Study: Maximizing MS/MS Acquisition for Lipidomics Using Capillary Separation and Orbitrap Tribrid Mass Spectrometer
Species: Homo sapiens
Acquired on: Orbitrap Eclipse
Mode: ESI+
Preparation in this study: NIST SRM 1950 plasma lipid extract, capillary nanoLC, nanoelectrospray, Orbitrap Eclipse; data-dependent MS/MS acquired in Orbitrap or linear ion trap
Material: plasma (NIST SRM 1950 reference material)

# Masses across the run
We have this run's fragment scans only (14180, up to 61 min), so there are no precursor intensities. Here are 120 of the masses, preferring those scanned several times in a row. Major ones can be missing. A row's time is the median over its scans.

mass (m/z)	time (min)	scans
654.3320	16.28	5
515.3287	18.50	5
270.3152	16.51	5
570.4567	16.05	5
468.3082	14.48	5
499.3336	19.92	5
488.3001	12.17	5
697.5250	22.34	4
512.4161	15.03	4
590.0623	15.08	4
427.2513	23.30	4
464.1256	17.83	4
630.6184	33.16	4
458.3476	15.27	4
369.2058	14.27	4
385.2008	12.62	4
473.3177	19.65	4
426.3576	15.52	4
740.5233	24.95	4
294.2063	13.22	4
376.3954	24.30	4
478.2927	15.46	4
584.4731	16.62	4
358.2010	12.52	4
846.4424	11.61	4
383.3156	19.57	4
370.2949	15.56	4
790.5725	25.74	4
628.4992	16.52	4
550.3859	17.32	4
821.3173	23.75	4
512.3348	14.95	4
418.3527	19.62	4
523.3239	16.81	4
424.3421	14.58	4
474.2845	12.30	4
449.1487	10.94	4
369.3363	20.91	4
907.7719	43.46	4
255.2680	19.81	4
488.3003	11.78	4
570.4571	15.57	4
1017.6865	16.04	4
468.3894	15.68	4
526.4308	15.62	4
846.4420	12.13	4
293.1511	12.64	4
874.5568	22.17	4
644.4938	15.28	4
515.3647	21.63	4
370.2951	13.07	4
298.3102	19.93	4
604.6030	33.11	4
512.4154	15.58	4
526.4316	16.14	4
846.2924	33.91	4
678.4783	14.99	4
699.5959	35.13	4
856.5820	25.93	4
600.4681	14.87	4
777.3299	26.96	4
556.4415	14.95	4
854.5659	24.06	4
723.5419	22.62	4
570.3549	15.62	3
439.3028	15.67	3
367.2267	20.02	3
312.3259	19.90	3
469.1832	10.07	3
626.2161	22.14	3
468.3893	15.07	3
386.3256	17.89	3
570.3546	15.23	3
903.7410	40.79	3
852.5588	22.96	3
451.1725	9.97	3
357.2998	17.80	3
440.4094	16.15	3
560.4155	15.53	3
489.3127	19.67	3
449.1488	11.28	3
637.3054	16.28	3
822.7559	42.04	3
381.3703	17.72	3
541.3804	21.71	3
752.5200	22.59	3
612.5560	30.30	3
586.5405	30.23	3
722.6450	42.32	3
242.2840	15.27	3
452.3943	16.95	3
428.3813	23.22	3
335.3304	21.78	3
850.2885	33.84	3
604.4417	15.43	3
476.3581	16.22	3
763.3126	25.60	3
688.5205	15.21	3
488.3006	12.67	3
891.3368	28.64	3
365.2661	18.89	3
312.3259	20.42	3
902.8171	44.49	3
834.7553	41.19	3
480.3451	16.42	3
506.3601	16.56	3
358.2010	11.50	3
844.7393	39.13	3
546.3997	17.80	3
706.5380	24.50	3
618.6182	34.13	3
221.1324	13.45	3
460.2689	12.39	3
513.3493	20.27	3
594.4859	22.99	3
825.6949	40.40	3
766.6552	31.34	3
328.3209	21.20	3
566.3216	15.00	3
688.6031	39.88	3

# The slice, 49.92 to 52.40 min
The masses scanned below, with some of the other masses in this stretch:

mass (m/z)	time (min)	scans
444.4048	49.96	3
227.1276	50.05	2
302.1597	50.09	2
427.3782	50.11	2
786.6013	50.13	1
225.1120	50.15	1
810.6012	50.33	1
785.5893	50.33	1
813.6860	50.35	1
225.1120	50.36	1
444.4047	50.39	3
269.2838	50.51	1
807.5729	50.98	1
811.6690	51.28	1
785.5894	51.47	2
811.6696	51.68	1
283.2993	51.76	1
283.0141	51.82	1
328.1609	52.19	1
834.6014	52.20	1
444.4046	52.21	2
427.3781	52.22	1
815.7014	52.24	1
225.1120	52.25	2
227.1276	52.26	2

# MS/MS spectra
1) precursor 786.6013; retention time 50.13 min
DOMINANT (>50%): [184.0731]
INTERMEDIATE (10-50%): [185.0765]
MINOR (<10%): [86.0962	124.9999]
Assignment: Lipid: PC 36:2 (C44H84NO8P, [M+H]+).
Assigned peaks:
184.0731: C5H15NO4P+

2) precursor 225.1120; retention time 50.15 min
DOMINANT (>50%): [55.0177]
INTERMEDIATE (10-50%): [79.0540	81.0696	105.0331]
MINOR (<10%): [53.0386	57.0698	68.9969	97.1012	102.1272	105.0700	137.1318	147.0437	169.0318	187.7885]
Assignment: Ion formula C12H17O4+; adduct and structure open.
Assigned peaks:
55.0177: C3H3O+
79.0540: C6H7+
81.0696: C6H9+
105.0331: C7H5O+
147.0437: C9H7O2+

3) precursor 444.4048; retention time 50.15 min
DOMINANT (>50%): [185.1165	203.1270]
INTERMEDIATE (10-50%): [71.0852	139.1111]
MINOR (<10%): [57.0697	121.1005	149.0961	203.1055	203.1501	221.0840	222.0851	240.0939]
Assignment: Ion formula C26H54NO4+; adduct and structure open. Class: Fatty Acyls.
Assigned peaks:
57.0697: C4H9+
71.0852: C5H11+
121.1005: C9H13+
139.1111: C9H15O+
185.1165: C10H17O3+
203.1270: C10H19O4+

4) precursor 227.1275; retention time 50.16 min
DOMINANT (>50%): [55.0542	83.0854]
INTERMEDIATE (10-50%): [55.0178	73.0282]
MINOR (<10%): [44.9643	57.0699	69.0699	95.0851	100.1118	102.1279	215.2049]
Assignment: Likely formula C12H18O4 ([M+H]+, ion C12H19O4+).
Assigned peaks:
55.0178: C3H3O+
55.0542: C4H7+
73.0282: C3H5O2+
83.0854: C6H11+
Structure candidates for C12H18O4 [M+H]+, most likely first:
1,6-Bis(acryloyloxy)hexane, C=CC(=O)OCCCCCCOC(=O)C=C (49%)
(3-methyl-5-prop-2-enoyloxypentyl) prop-2-enoate, C=CC(=O)OCCC(C)CCOC(=O)C=C (7%)
2-prop-2-enoyloxyhexyl prop-2-enoate, C=CC(=O)OCC(CCCC)OC(=O)C=C (4%)
5-prop-2-enoyloxyhexyl prop-2-enoate, C=CC(=O)OCCCCC(C)OC(=O)C=C (4%)
not listed (36%)

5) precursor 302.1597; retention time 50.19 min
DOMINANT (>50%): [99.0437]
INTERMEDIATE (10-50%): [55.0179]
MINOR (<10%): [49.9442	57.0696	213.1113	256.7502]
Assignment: Likely formula C14H20O6 ([M+NH4]+, ion C14H24NO6+).
Assigned peaks:
55.0179: C3H3O+
57.0696: C4H9+
99.0437: C5H7O2+
213.1113: C11H17O4+

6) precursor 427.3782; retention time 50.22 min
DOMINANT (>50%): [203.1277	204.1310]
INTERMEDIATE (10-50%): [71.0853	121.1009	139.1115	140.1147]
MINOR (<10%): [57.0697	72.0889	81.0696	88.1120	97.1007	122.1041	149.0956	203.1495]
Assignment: Likely formula C26H50O4 ([M+H]+, ion C26H51O4+). Class: Fatty Acyls.
Assigned peaks:
57.0697: C4H9+
71.0853: C5H11+
121.1009: C9H13+
139.1115: C9H15O+
203.1277: C10H19O4+

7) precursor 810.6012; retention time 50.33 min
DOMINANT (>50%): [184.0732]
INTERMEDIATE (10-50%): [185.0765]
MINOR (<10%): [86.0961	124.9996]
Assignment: [M+H]+ of PC 38:4, C46H84NO8P (rule-based lipid annotation).
Assigned peaks:
184.0732: C5H15NO4P+

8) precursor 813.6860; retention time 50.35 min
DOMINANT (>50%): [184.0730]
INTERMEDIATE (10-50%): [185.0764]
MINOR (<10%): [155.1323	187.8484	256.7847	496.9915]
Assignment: Lipid: SM 42:2;O2 (C47H93N2O6P, [M+H]+). Only the total of carbons and double bonds is known.
Assigned peaks:
184.0730: C5H15NO4P+

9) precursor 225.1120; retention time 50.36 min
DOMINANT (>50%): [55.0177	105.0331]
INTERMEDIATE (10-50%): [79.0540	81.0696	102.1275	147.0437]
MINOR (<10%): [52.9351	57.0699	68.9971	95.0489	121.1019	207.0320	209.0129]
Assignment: Likely formula C12H16O4 ([M+H]+, ion C12H17O4+).
Assigned peaks:
55.0177: C3H3O+
57.0699: C4H9+
68.9971: C3HO2+
79.0540: C6H7+
81.0696: C6H9+
95.0489: C6H7O+
105.0331: C7H5O+
147.0437: C9H7O2+
Structure candidates for C12H16O4 [M+H]+, most likely first:
(2-prop-2-enoyloxycyclohexyl) prop-2-enoate, C=CC(=O)OC1CCCCC1OC(=O)C=C (10%)
(4-prop-2-enoyloxycyclohexyl) prop-2-enoate, C=CC(=O)OC1CCC(OC(=O)C=C)CC1 (8%)
(3-prop-2-enoyloxycyclohexyl) prop-2-enoate, C=CC(=O)OC1CCCC(OC(=O)C=C)C1 (3%)
not listed (79%)

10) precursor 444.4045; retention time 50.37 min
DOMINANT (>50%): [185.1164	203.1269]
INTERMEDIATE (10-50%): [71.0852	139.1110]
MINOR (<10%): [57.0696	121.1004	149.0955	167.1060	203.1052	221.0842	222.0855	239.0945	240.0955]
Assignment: Likely formula C26H50O4 ([M+NH4]+, ion C26H54NO4+). Class: Fatty Acyls.
Assigned peaks:
57.0696: C4H9+
71.0852: C5H11+
121.1004: C9H13+
139.1110: C9H15O+
185.1164: C10H17O3+
203.1269: C10H19O4+
Structure candidates for C26H50O4 [M+NH4]+, most likely first:
bis (2ethylhexyl) sebacate, CCCCC(CC)COC(=O)CCCCCCCCC(=O)OCC(CC)CCCC (22%)
Dioctyl sebacate, CCCCCCCCOC(=O)CCCCCCCCC(=O)OCCCCCCCC (8%)
not listed (70%)

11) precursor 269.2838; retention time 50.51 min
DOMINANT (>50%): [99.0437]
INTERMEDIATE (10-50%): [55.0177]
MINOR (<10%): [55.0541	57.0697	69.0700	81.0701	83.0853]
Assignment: Tentative composition C18H37O+. Much of the strong signal is not assigned to this ion.

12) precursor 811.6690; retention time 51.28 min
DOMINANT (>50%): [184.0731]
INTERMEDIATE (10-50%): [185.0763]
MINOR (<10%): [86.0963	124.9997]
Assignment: Fragments are those of a sphingomyelin. Mass fits SM 42:3;O2, C47H91N2O6P, as [M+H]+.
Assigned peaks:
184.0731: C5H15NO4P+

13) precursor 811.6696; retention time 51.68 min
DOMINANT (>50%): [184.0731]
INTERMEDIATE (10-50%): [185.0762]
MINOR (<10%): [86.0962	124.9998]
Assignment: Lipid: SM 42:3;O2 (C47H91N2O6P, [M+H]+). Sum composition; the individual chains are not resolved.
Assigned peaks:
184.0731: C5H15NO4P+

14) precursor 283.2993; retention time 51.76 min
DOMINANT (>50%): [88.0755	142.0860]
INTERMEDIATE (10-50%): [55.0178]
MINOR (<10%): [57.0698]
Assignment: Fragments with one fitting formula: 55.0178 C3H3O+. No confident formula. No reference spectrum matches.

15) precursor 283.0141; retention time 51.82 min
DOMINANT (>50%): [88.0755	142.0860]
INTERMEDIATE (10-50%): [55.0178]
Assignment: Fragments with one fitting formula: 55.0178 C3H3O+. No confident formula. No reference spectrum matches.

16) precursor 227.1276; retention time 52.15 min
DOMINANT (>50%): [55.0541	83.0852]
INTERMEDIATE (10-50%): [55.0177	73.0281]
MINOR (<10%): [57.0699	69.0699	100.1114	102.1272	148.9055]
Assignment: Likely formula C12H18O4 ([M+H]+, ion C12H19O4+).
Assigned peaks:
55.0177: C3H3O+
55.0541: C4H7+
73.0281: C3H5O2+
83.0852: C6H11+
Structure candidates for C12H18O4 [M+H]+, most likely first:
1,6-Bis(acryloyloxy)hexane, C=CC(=O)OCCCCCCOC(=O)C=C (49%)
(3-methyl-5-prop-2-enoyloxypentyl) prop-2-enoate, C=CC(=O)OCCC(C)CCOC(=O)C=C (7%)
2-prop-2-enoyloxyhexyl prop-2-enoate, C=CC(=O)OCC(CCCC)OC(=O)C=C (4%)
5-prop-2-enoyloxyhexyl prop-2-enoate, C=CC(=O)OCCCCC(C)OC(=O)C=C (4%)
not listed (36%)

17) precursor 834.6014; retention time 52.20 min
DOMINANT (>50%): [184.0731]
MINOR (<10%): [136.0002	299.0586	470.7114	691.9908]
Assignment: Fragments are those of a phosphatidylcholine. Mass fits PC 40:6, C48H84NO8P, as [M+H]+. Only the total of carbons and double bonds is known.
Assigned peaks:
184.0731: C5H15NO4P+

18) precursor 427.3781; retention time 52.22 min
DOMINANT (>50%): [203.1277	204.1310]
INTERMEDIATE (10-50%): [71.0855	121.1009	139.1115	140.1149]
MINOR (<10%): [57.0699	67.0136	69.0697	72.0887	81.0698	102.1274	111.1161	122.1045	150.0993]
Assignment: Likely formula C26H50O4 ([M+H]+, ion C26H51O4+). Class: Fatty Acyls.
Assigned peaks:
57.0699: C4H9+
71.0855: C5H11+
81.0698: C6H9+
121.1009: C9H13+
139.1115: C9H15O+
203.1277: C10H19O4+

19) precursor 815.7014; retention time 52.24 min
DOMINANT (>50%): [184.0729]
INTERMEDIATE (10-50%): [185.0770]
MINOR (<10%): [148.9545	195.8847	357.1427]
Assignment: [M+H]+ of SM 42:1;O2, C47H95N2O6P (rule-based lipid annotation). Sum composition; the individual chains are not resolved.
Assigned peaks:
184.0729: C5H15NO4P+

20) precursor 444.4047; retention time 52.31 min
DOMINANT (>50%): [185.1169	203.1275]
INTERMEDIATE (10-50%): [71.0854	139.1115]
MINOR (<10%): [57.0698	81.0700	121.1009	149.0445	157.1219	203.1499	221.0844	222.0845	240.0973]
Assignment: Ion formula C26H54NO4+; adduct and structure open. Class: Fatty Acyls.
Assigned peaks:
57.0698: C4H9+
71.0854: C5H11+
121.1009: C9H13+
139.1115: C9H15O+
185.1169: C10H17O3+
203.1275: C10H19O4+

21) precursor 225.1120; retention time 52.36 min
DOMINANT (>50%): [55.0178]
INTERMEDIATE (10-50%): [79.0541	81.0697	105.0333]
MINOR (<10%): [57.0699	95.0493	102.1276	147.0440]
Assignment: Likely formula C12H16O4 ([M+H]+, ion C12H17O4+).
Assigned peaks:
55.0178: C3H3O+
79.0541: C6H7+
81.0697: C6H9+
105.0333: C7H5O+
Structure candidates for C12H16O4 [M+H]+, most likely first:
(2-prop-2-enoyloxycyclohexyl) prop-2-enoate, C=CC(=O)OC1CCCCC1OC(=O)C=C (10%)
(4-prop-2-enoyloxycyclohexyl) prop-2-enoate, C=CC(=O)OC1CCC(OC(=O)C=C)CC1 (8%)
(3-prop-2-enoyloxycyclohexyl) prop-2-enoate, C=CC(=O)OC1CCCC(OC(=O)C=C)C1 (3%)
not listed (79%)

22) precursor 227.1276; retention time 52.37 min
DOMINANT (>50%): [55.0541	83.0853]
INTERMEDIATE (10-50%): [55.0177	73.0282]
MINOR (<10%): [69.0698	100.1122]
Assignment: Likely formula C12H18O4 ([M+H]+, ion C12H19O4+).
Assigned peaks:
55.0177: C3H3O+
55.0541: C4H7+
73.0282: C3H5O2+
83.0853: C6H11+
Structure candidates for C12H18O4 [M+H]+, most likely first:
1,6-Bis(acryloyloxy)hexane, C=CC(=O)OCCCCCCOC(=O)C=C (49%)
(3-methyl-5-prop-2-enoyloxypentyl) prop-2-enoate, C=CC(=O)OCCC(C)CCOC(=O)C=C (7%)
2-prop-2-enoyloxyhexyl prop-2-enoate, C=CC(=O)OCC(CCCC)OC(=O)C=C (4%)
5-prop-2-enoyloxyhexyl prop-2-enoate, C=CC(=O)OCCCCC(C)OC(=O)C=C (4%)
not listed (36%)

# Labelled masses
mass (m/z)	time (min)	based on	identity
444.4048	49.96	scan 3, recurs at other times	C26H54NO4+ (perhaps background, or a peak's tail)
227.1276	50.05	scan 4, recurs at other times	probably C12H18O4 [M+H]+ (perhaps background, or a peak's tail)
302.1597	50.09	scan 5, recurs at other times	probably C14H20O6 [M+NH4]+ (perhaps background, or a peak's tail)
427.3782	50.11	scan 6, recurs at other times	probably C26H50O4 [M+H]+ (perhaps background, or a peak's tail)
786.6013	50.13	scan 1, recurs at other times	PC 36:2, C44H84NO8P [M+H]+ (perhaps background, or a peak's tail)
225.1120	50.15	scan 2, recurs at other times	C12H17O4+ (perhaps background, or a peak's tail)
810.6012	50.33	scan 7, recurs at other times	PC 38:4, C46H84NO8P [M+H]+ (perhaps background, or a peak's tail)
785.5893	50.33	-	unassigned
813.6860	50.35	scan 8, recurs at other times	SM 42:2;O2, C47H93N2O6P [M+H]+ (perhaps background, or a peak's tail)
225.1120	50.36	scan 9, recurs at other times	probably C12H16O4 [M+H]+ (perhaps background, or a peak's tail)
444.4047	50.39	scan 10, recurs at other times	probably C26H50O4 [M+NH4]+ (perhaps background, or a peak's tail)
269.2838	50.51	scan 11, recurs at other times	tentatively C18H37O+ (the spectrum may be mixed) (perhaps background, or a peak's tail)
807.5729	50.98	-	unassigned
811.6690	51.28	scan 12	SM 42:3;O2, C47H91N2O6P [M+H]+
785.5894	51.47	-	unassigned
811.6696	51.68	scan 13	SM 42:3;O2, C47H91N2O6P [M+H]+
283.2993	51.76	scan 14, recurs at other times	unassigned (perhaps background, or a peak's tail)
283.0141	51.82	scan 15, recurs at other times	unassigned (perhaps background, or a peak's tail)
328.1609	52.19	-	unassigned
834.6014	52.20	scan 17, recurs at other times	PC 40:6, C48H84NO8P [M+H]+ (perhaps background, or a peak's tail)
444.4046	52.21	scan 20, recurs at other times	C26H54NO4+ (perhaps background, or a peak's tail)
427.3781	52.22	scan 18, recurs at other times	probably C26H50O4 [M+H]+ (perhaps background, or a peak's tail)
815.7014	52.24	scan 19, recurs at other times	SM 42:1;O2, C47H95N2O6P [M+H]+ (perhaps background, or a peak's tail)
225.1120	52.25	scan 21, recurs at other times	probably C12H16O4 [M+H]+ (perhaps background, or a peak's tail)
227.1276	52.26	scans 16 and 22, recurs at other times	probably C12H18O4 [M+H]+ (perhaps background, or a peak's tail)